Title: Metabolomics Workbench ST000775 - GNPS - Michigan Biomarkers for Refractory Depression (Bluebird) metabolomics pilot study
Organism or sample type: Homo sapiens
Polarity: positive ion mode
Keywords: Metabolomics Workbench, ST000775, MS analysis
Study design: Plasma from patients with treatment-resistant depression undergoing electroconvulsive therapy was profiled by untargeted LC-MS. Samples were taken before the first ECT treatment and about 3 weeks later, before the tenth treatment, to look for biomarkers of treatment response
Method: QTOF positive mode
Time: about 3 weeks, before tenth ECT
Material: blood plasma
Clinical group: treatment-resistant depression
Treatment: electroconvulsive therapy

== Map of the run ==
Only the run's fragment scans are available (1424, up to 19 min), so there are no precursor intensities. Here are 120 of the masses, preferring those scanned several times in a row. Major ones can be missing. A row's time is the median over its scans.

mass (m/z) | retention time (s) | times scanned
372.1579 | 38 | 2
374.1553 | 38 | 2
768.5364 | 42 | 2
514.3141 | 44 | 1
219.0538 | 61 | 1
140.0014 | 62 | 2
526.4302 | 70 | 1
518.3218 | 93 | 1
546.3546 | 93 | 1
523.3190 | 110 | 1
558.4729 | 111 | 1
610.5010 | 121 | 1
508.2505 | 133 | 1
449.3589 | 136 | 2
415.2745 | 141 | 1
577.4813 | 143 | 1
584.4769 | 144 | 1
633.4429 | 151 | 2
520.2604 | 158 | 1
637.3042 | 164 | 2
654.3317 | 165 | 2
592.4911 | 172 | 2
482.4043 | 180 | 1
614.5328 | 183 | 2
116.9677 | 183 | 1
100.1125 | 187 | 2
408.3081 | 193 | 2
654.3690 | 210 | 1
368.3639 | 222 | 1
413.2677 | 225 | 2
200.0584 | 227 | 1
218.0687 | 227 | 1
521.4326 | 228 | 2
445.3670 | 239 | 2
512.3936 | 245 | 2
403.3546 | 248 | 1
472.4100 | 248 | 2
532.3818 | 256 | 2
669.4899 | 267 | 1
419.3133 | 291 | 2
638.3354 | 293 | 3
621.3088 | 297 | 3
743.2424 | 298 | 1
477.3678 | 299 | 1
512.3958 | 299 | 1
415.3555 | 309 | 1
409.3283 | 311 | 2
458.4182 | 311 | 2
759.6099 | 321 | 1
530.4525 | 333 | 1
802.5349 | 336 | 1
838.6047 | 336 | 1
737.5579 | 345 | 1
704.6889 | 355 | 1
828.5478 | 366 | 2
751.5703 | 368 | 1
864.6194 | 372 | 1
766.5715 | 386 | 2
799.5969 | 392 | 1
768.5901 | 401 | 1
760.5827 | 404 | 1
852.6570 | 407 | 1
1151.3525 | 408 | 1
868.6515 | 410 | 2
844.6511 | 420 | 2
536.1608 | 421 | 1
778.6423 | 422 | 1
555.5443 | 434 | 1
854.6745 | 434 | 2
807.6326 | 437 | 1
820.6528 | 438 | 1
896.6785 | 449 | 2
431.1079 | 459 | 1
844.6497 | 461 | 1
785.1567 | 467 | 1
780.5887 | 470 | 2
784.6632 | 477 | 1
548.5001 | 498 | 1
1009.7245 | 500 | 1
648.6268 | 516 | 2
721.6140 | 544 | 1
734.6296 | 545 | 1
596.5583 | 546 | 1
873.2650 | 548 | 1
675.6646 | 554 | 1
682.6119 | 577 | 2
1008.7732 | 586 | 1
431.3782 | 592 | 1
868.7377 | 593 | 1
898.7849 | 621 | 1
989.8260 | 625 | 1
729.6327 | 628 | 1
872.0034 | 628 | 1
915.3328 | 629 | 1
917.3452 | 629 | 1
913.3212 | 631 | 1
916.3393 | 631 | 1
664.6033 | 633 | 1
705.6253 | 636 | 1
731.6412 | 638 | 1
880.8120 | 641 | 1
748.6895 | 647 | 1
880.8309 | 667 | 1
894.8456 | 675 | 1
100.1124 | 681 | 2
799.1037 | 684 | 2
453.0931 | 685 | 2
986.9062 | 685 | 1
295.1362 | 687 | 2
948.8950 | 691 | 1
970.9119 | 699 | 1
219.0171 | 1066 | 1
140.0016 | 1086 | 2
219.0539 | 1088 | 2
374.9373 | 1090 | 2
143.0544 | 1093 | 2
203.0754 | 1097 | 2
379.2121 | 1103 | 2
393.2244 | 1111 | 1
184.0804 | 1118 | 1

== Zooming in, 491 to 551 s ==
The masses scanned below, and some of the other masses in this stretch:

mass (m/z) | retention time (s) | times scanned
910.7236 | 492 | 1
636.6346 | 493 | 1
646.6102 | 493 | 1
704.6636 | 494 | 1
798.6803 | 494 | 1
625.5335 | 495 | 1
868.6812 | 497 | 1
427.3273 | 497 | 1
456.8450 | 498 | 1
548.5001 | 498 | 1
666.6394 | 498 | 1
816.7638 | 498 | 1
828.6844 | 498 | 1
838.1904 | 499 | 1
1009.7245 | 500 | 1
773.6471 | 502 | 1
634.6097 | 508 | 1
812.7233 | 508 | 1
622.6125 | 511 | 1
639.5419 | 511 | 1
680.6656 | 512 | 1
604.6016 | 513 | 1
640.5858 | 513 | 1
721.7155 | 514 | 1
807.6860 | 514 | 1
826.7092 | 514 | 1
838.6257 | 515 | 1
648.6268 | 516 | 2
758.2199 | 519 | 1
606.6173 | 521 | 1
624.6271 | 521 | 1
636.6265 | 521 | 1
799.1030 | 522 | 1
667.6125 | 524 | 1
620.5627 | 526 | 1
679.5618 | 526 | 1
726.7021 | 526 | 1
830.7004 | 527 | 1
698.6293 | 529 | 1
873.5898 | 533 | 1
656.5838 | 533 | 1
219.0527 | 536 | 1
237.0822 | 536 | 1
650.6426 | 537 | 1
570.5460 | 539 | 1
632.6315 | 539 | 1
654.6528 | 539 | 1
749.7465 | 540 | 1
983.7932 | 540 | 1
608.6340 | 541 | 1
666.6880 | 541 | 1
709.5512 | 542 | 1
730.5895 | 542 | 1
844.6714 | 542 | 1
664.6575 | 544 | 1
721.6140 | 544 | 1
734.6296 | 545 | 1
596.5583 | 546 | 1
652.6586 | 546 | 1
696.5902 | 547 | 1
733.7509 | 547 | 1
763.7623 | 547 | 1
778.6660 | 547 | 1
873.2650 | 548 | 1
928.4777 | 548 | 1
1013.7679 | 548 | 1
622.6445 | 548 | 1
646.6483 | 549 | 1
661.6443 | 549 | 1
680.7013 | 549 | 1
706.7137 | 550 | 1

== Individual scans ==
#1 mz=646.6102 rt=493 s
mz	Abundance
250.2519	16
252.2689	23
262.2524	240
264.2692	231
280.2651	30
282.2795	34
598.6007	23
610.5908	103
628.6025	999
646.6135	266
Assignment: Composition C42H80NO3+; not identified further. Class: Sphingolipids.
Assigned peaks:
262.2524 C18H32N+
264.2692 C18H34N+
610.5908 C42H76NO+ (2 H2O lost)
628.6025 C42H78NO2+ (H2O lost)
646.6135 C42H80NO3+ precursor

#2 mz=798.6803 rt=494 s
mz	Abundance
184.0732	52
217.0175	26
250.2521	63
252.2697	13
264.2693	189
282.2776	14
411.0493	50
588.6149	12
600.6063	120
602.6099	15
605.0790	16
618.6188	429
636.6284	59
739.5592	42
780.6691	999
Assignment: Ion C47H92NO8+, likely [M+H]+ of C47H91NO8; structure open. Class: Sphingolipids.
Assigned peaks:
250.2521 C17H32N+
264.2693 C18H34N+
600.6063 C41H78NO+ (C6H14O7 lost)
618.6188 C41H80NO2+ (C6H12O6 lost)
636.6284 C41H82NO3+ (C6H10O5 lost)
780.6691 C47H90NO7+ (H2O lost)

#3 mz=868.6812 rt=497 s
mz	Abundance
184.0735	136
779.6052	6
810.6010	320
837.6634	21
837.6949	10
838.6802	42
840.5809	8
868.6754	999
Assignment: A weak lead: PC 40:0, C48H96NO8P, [M+Na]+.
Assigned peaks:
810.6010 C44H86NNaO8P+ (C4H10 lost)
868.6754 C48H96NNaO8P+ precursor

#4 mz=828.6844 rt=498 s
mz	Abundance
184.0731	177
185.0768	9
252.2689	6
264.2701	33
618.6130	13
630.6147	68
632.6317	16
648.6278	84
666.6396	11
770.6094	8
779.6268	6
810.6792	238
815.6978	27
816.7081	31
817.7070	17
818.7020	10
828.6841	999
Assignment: Losses from the precursor: H2O to 810.6792, C6H12O6 to 648.6278.

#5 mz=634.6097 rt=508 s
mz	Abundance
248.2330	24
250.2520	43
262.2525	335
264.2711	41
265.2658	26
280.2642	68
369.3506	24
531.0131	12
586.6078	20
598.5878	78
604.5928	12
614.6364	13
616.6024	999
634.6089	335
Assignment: Ion C41H80NO3+, likely [M+H]+ of C41H79NO3; structure open.
Assigned peaks:
250.2520 C17H32N+
262.2525 C18H32N+
280.2642 C18H34NO+
616.6024 C41H78NO2+ (H2O lost)
634.6089 C41H80NO3+ precursor

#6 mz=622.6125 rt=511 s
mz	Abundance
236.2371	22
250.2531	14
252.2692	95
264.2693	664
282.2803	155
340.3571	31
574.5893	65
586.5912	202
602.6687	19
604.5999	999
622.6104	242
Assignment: The fragments point to ceramide: Cer 18:1;O2/22:0, C40H79NO3, [M+H]+.
Assigned peaks:
252.2692 C17H34N+
264.2693 C18H34N+
282.2803 C18H36NO+
586.5912 C40H76NO+ (2 H2O lost)
622.6104 C40H80NO3+ precursor

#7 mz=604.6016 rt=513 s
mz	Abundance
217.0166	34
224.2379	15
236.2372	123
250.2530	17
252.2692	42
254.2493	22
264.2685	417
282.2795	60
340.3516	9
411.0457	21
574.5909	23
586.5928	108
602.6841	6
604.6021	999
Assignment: Comes out with scan 6, and together they fit one molecule, C40H79NO3, as [M+H]+ there and [M+H-H2O]+ here. The ion is then C40H78NO2+.
Assigned peaks:
236.2372 C16H30N+
250.2530 C17H32N+
252.2692 C17H34N+
254.2493 C16H32NO+
264.2685 C18H34N+
282.2795 C18H36NO+
574.5909 C39H76NO+ (CH2O lost)
586.5928 C40H76NO+ (H2O lost)
604.6021 C40H78NO2+ precursor

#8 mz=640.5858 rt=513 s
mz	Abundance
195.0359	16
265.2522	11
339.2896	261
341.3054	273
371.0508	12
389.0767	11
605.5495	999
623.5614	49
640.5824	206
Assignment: Level 3: DG 18:0_18:1 | C39H74O5 | [M+NH4]+.
Assigned peaks:
339.2896 C21H39O3+
341.3054 C21H41O3+
605.5495 C39H73O4+ (H2O + NH3 lost)
623.5614 C39H75O5+ (NH3 lost)
640.5824 C39H78NO5+ precursor

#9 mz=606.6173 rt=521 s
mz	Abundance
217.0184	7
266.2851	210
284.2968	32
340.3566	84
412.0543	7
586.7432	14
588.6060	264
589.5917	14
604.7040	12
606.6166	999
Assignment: Composition C40H80NO2+; not identified further. Class: Sphingolipids.
Assigned peaks:
266.2851 C18H36N+
284.2968 C18H38NO+
340.3566 C22H46NO+
588.6060 C40H78NO+ (H2O lost)
589.5917 C40H77O2+ (NH3 lost)
606.6166 C40H80NO2+ precursor

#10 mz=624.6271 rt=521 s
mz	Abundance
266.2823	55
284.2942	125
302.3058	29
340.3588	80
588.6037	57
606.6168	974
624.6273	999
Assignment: Cer 40:0;O2, C40H81NO3, [M+H]+ (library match). Belongs to ceramide.
Assigned peaks:
284.2942 C18H38NO+
302.3058 C18H40NO2+
340.3588 C22H46NO+
606.6168 C40H80NO2+ (H2O lost)
624.6273 C40H82NO3+ precursor

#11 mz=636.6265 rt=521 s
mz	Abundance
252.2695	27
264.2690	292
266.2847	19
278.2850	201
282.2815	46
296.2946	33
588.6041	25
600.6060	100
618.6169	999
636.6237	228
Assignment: Ion C41H82NO3+, likely [M+H]+ of C41H81NO3; structure open. Class: Sphingolipids.
Assigned peaks:
264.2690 C18H34N+
278.2850 C19H36N+
282.2815 C18H36NO+
600.6060 C41H78NO+ (2 H2O lost)
618.6169 C41H80NO2+ (H2O lost)
636.6237 C41H82NO3+ precursor

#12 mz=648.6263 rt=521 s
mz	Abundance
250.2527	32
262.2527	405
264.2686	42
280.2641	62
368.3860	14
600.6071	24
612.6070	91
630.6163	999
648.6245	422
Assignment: Ion C42H82NO3+, likely [M+H]+ of C42H81NO3; structure open. Class: Sphingolipids.
Assigned peaks:
262.2527 C18H32N+
264.2686 C18H34N+
280.2641 C18H34NO+
612.6070 C42H78NO+ (2 H2O lost)
630.6163 C42H80NO2+ (H2O lost)
648.6245 C42H82NO3+ precursor

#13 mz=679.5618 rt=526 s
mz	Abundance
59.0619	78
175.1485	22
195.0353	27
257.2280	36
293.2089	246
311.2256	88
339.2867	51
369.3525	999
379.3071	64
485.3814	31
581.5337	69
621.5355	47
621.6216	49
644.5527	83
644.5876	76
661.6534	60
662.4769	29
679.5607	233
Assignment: Ion formula probably C45H75O4+. Class: Steroids and steroid derivatives. A better scan would help confirm this.
Assigned peaks:
369.3525 C27H45+
581.5337 C40H69O2+ (C5H6O2 lost)
679.5607 C45H75O4+ precursor

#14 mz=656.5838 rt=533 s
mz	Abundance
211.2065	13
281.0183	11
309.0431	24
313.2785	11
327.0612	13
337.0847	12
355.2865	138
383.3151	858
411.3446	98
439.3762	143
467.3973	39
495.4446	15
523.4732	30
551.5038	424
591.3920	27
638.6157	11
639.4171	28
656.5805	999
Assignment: Ion C39H78NO6+, likely [M+NH4]+ of C39H74O6; structure open. Class: Glycerolipids.
Assigned peaks:
355.2865 C21H39O4+
383.3151 C23H43O4+
439.3762 C27H51O4+
551.5038 C35H67O4+ (C4H11NO2 lost)
656.5805 C39H78NO6+ precursor

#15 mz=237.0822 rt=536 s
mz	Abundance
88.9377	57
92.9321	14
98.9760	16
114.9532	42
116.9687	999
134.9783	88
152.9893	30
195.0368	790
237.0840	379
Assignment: Likely inorganic or metal-containing ion.

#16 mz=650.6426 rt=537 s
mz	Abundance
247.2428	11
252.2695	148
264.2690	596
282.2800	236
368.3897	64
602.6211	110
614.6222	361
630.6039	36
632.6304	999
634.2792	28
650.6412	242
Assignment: Level 3: Cer 18:1;O2/24:0 | C42H83NO3 | [M+H]+.
Assigned peaks:
252.2695 C17H34N+
264.2690 C18H34N+
282.2800 C18H36NO+
368.3897 C24H50NO+
602.6211 C41H80NO+ (CH4O2 lost)
614.6222 C42H80NO+ (2 H2O lost)
650.6412 C42H84NO3+ precursor

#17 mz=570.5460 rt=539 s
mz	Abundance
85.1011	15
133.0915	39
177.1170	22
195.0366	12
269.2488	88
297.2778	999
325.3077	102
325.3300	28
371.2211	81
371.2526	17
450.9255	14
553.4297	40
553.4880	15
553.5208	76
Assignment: Formula candidates: C35H72NO4+, score 0.92. If right, neutral C35H68O4, [M+NH4]+. Under C35H72NO4+: peaks explained: 553.5208 C35H69O4+, 297.2778 C19H37O2+, 269.2488 C17H33O2+.

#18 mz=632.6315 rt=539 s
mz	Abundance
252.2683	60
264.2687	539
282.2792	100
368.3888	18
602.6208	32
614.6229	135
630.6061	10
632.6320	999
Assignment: Elutes with scan 16, and the two masses fit one molecule, C42H83NO3, as [M+H]+ there and [M+H-H2O]+ here. That would make the ion C42H82NO2+.
Assigned peaks:
252.2683 C17H34N+
264.2687 C18H34N+
282.2792 C18H36NO+
602.6208 C41H80NO+ (CH2O lost)
614.6229 C42H80NO+ (H2O lost)
632.6320 C42H82NO2+ precursor

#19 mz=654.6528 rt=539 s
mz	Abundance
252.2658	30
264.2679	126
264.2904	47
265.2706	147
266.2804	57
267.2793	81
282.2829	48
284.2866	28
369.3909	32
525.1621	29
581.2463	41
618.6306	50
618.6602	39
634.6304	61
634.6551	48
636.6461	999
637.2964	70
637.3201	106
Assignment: Formula candidates: C45H84NO+, score 0.75. Under C45H84NO+: fragments: 636.6461 C45H82N+, 264.2679 C18H34N+. Losses from the precursor: H2O to 636.6461.

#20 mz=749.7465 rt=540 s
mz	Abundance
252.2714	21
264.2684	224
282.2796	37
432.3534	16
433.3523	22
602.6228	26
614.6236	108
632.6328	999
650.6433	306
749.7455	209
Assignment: Lipid Cer 48:2;O2 (C48H93NO3, [M+NH4]+); chains and positions are not fixed.
Assigned peaks:
264.2684 C18H34N+
632.6328 C42H82NO2+ (C6H15NO lost)
650.6433 C42H84NO3+ (C6H13N lost)
749.7455 C48H97N2O3+ precursor

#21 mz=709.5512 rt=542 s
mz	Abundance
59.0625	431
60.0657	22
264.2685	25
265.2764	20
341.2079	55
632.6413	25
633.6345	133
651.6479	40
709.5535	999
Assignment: Composition C47H74NaO3+; not identified further. This ion alone may not settle the call.

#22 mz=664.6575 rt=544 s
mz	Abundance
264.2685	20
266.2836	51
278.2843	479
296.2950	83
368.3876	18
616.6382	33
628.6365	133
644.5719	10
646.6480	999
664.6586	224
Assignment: Composition C43H86NO3+; not identified further. Class: Sphingolipids.
Assigned peaks:
266.2836 C18H36N+
278.2843 C19H36N+
296.2950 C19H38NO+
628.6365 C43H82NO+ (2 H2O lost)
646.6480 C43H84NO2+ (H2O lost)
664.6586 C43H86NO3+ precursor

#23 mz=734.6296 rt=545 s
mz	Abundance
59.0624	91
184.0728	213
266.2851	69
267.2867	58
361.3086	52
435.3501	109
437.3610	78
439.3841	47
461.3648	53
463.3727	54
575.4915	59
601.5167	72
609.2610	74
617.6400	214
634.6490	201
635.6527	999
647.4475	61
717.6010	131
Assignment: Composition C45H84NO6+; not identified further.

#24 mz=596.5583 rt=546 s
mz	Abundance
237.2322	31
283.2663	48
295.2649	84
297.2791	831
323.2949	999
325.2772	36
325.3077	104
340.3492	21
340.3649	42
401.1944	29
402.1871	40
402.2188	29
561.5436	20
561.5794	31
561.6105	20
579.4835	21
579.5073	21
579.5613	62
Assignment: Ion C37H74NO4+, likely [M+NH4]+ of C37H70O4; structure open. Class: Fatty Acyls.
Chance of each structure for C37H70O4 [M+NH4]+:
1-hexadecanoyloxypropan-2-yl (Z)-octadec-9-enoate, CCCCCCCCC=CCCCCCCCC(=O)OC(C)COC(=O)CCCCCCCCCCCCCCC: 0.16
[(2S)-2-hexadecanoyloxypropyl] (E)-octadec-9-enoate, CCCCCCCCC=CCCCCCCCC(=O)OCC(C)OC(=O)CCCCCCCCCCCCCCC: 0.04
none of these: 0.80
Assigned peaks:
295.2649 C19H35O2+
297.2791 C19H37O2+
323.2949 C21H39O2+

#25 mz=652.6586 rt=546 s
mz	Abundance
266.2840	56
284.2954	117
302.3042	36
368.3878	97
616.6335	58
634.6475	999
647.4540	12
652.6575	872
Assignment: [M+H]+ of Cer 42:0;O2, C42H85NO3; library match, given at the level the spectrum supports. Compound class: ceramide.
Assigned peaks:
266.2840 C18H36N+
284.2954 C18H38NO+
302.3042 C18H40NO2+
368.3878 C24H50NO+
634.6475 C42H84NO2+ (H2O lost)
652.6575 C42H86NO3+ precursor

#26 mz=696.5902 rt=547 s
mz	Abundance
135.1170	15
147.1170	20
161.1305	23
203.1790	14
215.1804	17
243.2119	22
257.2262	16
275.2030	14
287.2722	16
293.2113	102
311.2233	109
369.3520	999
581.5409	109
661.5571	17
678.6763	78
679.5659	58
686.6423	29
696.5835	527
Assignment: Formula candidates: C45H78NO4+, score 0.78; C40H78N3O6+, score 0.19. If right, neutral C45H74O4, [M+NH4]+. Under C45H78NO4+: assigned product ions: 679.5659 C45H75O4+, 369.3520 C27H45+, 311.2233 C18H31O4+, 293.2113 C18H29O3+.

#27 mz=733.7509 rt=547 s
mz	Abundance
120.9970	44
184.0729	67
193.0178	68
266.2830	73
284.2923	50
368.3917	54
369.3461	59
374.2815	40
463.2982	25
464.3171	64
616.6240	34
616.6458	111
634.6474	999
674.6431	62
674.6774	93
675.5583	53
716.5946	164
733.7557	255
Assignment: Formula candidates: C48H97N2O2+, score 0.13.

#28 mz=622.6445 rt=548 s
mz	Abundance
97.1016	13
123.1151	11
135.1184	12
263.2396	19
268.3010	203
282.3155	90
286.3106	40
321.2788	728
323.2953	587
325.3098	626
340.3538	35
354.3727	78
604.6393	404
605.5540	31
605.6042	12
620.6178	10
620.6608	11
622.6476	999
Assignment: Ion formula probably C41H84NO2+.
Assigned peaks:
268.3010 C18H38N+
282.3155 C19H40N+
286.3106 C18H40NO+
323.2953 C21H39O2+
325.3098 C21H41O2+
354.3727 C23H48NO+
604.6393 C41H82NO+ (H2O lost)
622.6476 C41H84NO2+ precursor

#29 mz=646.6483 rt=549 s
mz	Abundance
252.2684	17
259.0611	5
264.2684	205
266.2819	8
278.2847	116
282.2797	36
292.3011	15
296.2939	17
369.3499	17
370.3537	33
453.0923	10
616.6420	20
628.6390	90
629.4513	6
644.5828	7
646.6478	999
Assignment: Composition C43H84NO2+; not identified further. Class: Sphingolipids.
Assigned peaks:
252.2684 C17H34N+
264.2684 C18H34N+
278.2847 C19H36N+
282.2797 C18H36NO+
292.3011 C20H38N+
296.2939 C19H38NO+
616.6420 C42H82NO+ (CH2O lost)
628.6390 C43H82NO+ (H2O lost)
646.6478 C43H84NO2+ precursor

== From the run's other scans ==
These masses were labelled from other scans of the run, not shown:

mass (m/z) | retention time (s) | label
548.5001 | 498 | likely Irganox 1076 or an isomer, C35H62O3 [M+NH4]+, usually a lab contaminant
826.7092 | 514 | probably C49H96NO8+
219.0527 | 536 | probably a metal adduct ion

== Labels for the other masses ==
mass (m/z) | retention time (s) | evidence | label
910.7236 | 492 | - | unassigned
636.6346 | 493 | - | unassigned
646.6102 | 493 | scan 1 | C42H80NO3+
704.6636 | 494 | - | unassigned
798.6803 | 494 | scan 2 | probably C47H91NO8 [M+H]+
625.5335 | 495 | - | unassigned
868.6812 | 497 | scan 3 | tentatively PC 40:0, C48H96NO8P [M+Na]+
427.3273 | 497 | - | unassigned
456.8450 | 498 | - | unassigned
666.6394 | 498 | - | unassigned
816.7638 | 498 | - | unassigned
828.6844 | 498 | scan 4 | unassigned
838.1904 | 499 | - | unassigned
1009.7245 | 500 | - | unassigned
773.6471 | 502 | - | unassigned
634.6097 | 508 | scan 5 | probably C41H79NO3 [M+H]+
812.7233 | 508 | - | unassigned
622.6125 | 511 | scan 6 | Cer 18:1;O2/22:0, C40H79NO3 [M+H]+
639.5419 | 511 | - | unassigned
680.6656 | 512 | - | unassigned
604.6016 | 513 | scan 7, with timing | probably [M+H-H2O]+ of the molecule that gives 622.6125 (Cer 18:1;O2/22:0)
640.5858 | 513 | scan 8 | DG 18:0_18:1, C39H74O5 [M+NH4]+
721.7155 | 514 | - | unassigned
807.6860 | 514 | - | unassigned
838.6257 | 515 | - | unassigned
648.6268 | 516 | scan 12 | probably C42H81NO3 [M+H]+
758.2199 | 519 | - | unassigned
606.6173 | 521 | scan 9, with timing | probably [M+H-H2O]+ of the molecule that gives 624.6271 (putatively Cer 40:0;O2)
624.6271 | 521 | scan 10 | putatively Cer 40:0;O2, C40H81NO3 [M+H]+
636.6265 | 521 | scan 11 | probably C41H81NO3 [M+H]+
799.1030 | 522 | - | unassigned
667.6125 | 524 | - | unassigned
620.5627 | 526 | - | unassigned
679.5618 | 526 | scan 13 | tentatively C45H75O4+
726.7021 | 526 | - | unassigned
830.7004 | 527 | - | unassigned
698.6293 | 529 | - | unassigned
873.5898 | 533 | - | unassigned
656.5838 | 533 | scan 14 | probably C39H74O6 [M+NH4]+
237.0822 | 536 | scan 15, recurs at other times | probably an inorganic or metal-containing ion (perhaps background, or a peak's tail)
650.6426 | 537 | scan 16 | Cer 18:1;O2/24:0, C42H83NO3 [M+H]+
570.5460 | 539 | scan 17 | unassigned
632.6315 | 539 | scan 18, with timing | probably [M+H-H2O]+ of the molecule that gives 650.6426 (Cer 18:1;O2/24:0)
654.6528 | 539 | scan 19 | unassigned
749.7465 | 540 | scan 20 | Cer 48:2;O2, C48H93NO3 [M+NH4]+
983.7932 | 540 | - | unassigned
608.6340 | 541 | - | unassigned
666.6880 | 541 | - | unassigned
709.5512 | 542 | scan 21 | probably C47H74NaO3+
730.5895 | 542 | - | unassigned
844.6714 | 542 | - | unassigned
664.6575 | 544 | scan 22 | C43H86NO3+
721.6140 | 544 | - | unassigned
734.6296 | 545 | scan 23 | probably C45H84NO6+
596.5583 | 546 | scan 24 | probably C37H70O4 [M+NH4]+
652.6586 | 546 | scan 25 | putatively Cer 42:0;O2, C42H85NO3 [M+H]+
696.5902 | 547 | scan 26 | unassigned
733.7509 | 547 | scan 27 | unassigned
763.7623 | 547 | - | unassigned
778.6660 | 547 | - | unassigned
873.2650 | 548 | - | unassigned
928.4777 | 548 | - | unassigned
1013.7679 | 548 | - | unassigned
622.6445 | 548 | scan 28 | tentatively C41H84NO2+
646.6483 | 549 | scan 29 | C43H84NO2+
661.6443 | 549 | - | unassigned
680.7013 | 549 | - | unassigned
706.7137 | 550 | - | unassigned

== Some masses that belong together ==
- At 511 s, 2 masses probably come from one molecule, Cer 18:1;O2/22:0 (C40H79NO3): 622.6125 [M+H]+ and 604.6016 [M+H-H2O]+.
- At 521 s, 2 masses probably come from one molecule, putatively Cer 40:0;O2 (C40H81NO3): 624.6271 [M+H]+ and 606.6173 [M+H-H2O]+.
- At 537 s, 2 masses probably come from one molecule, Cer 18:1;O2/24:0 (C42H83NO3): 650.6426 [M+H]+ and 632.6315 [M+H-H2O]+.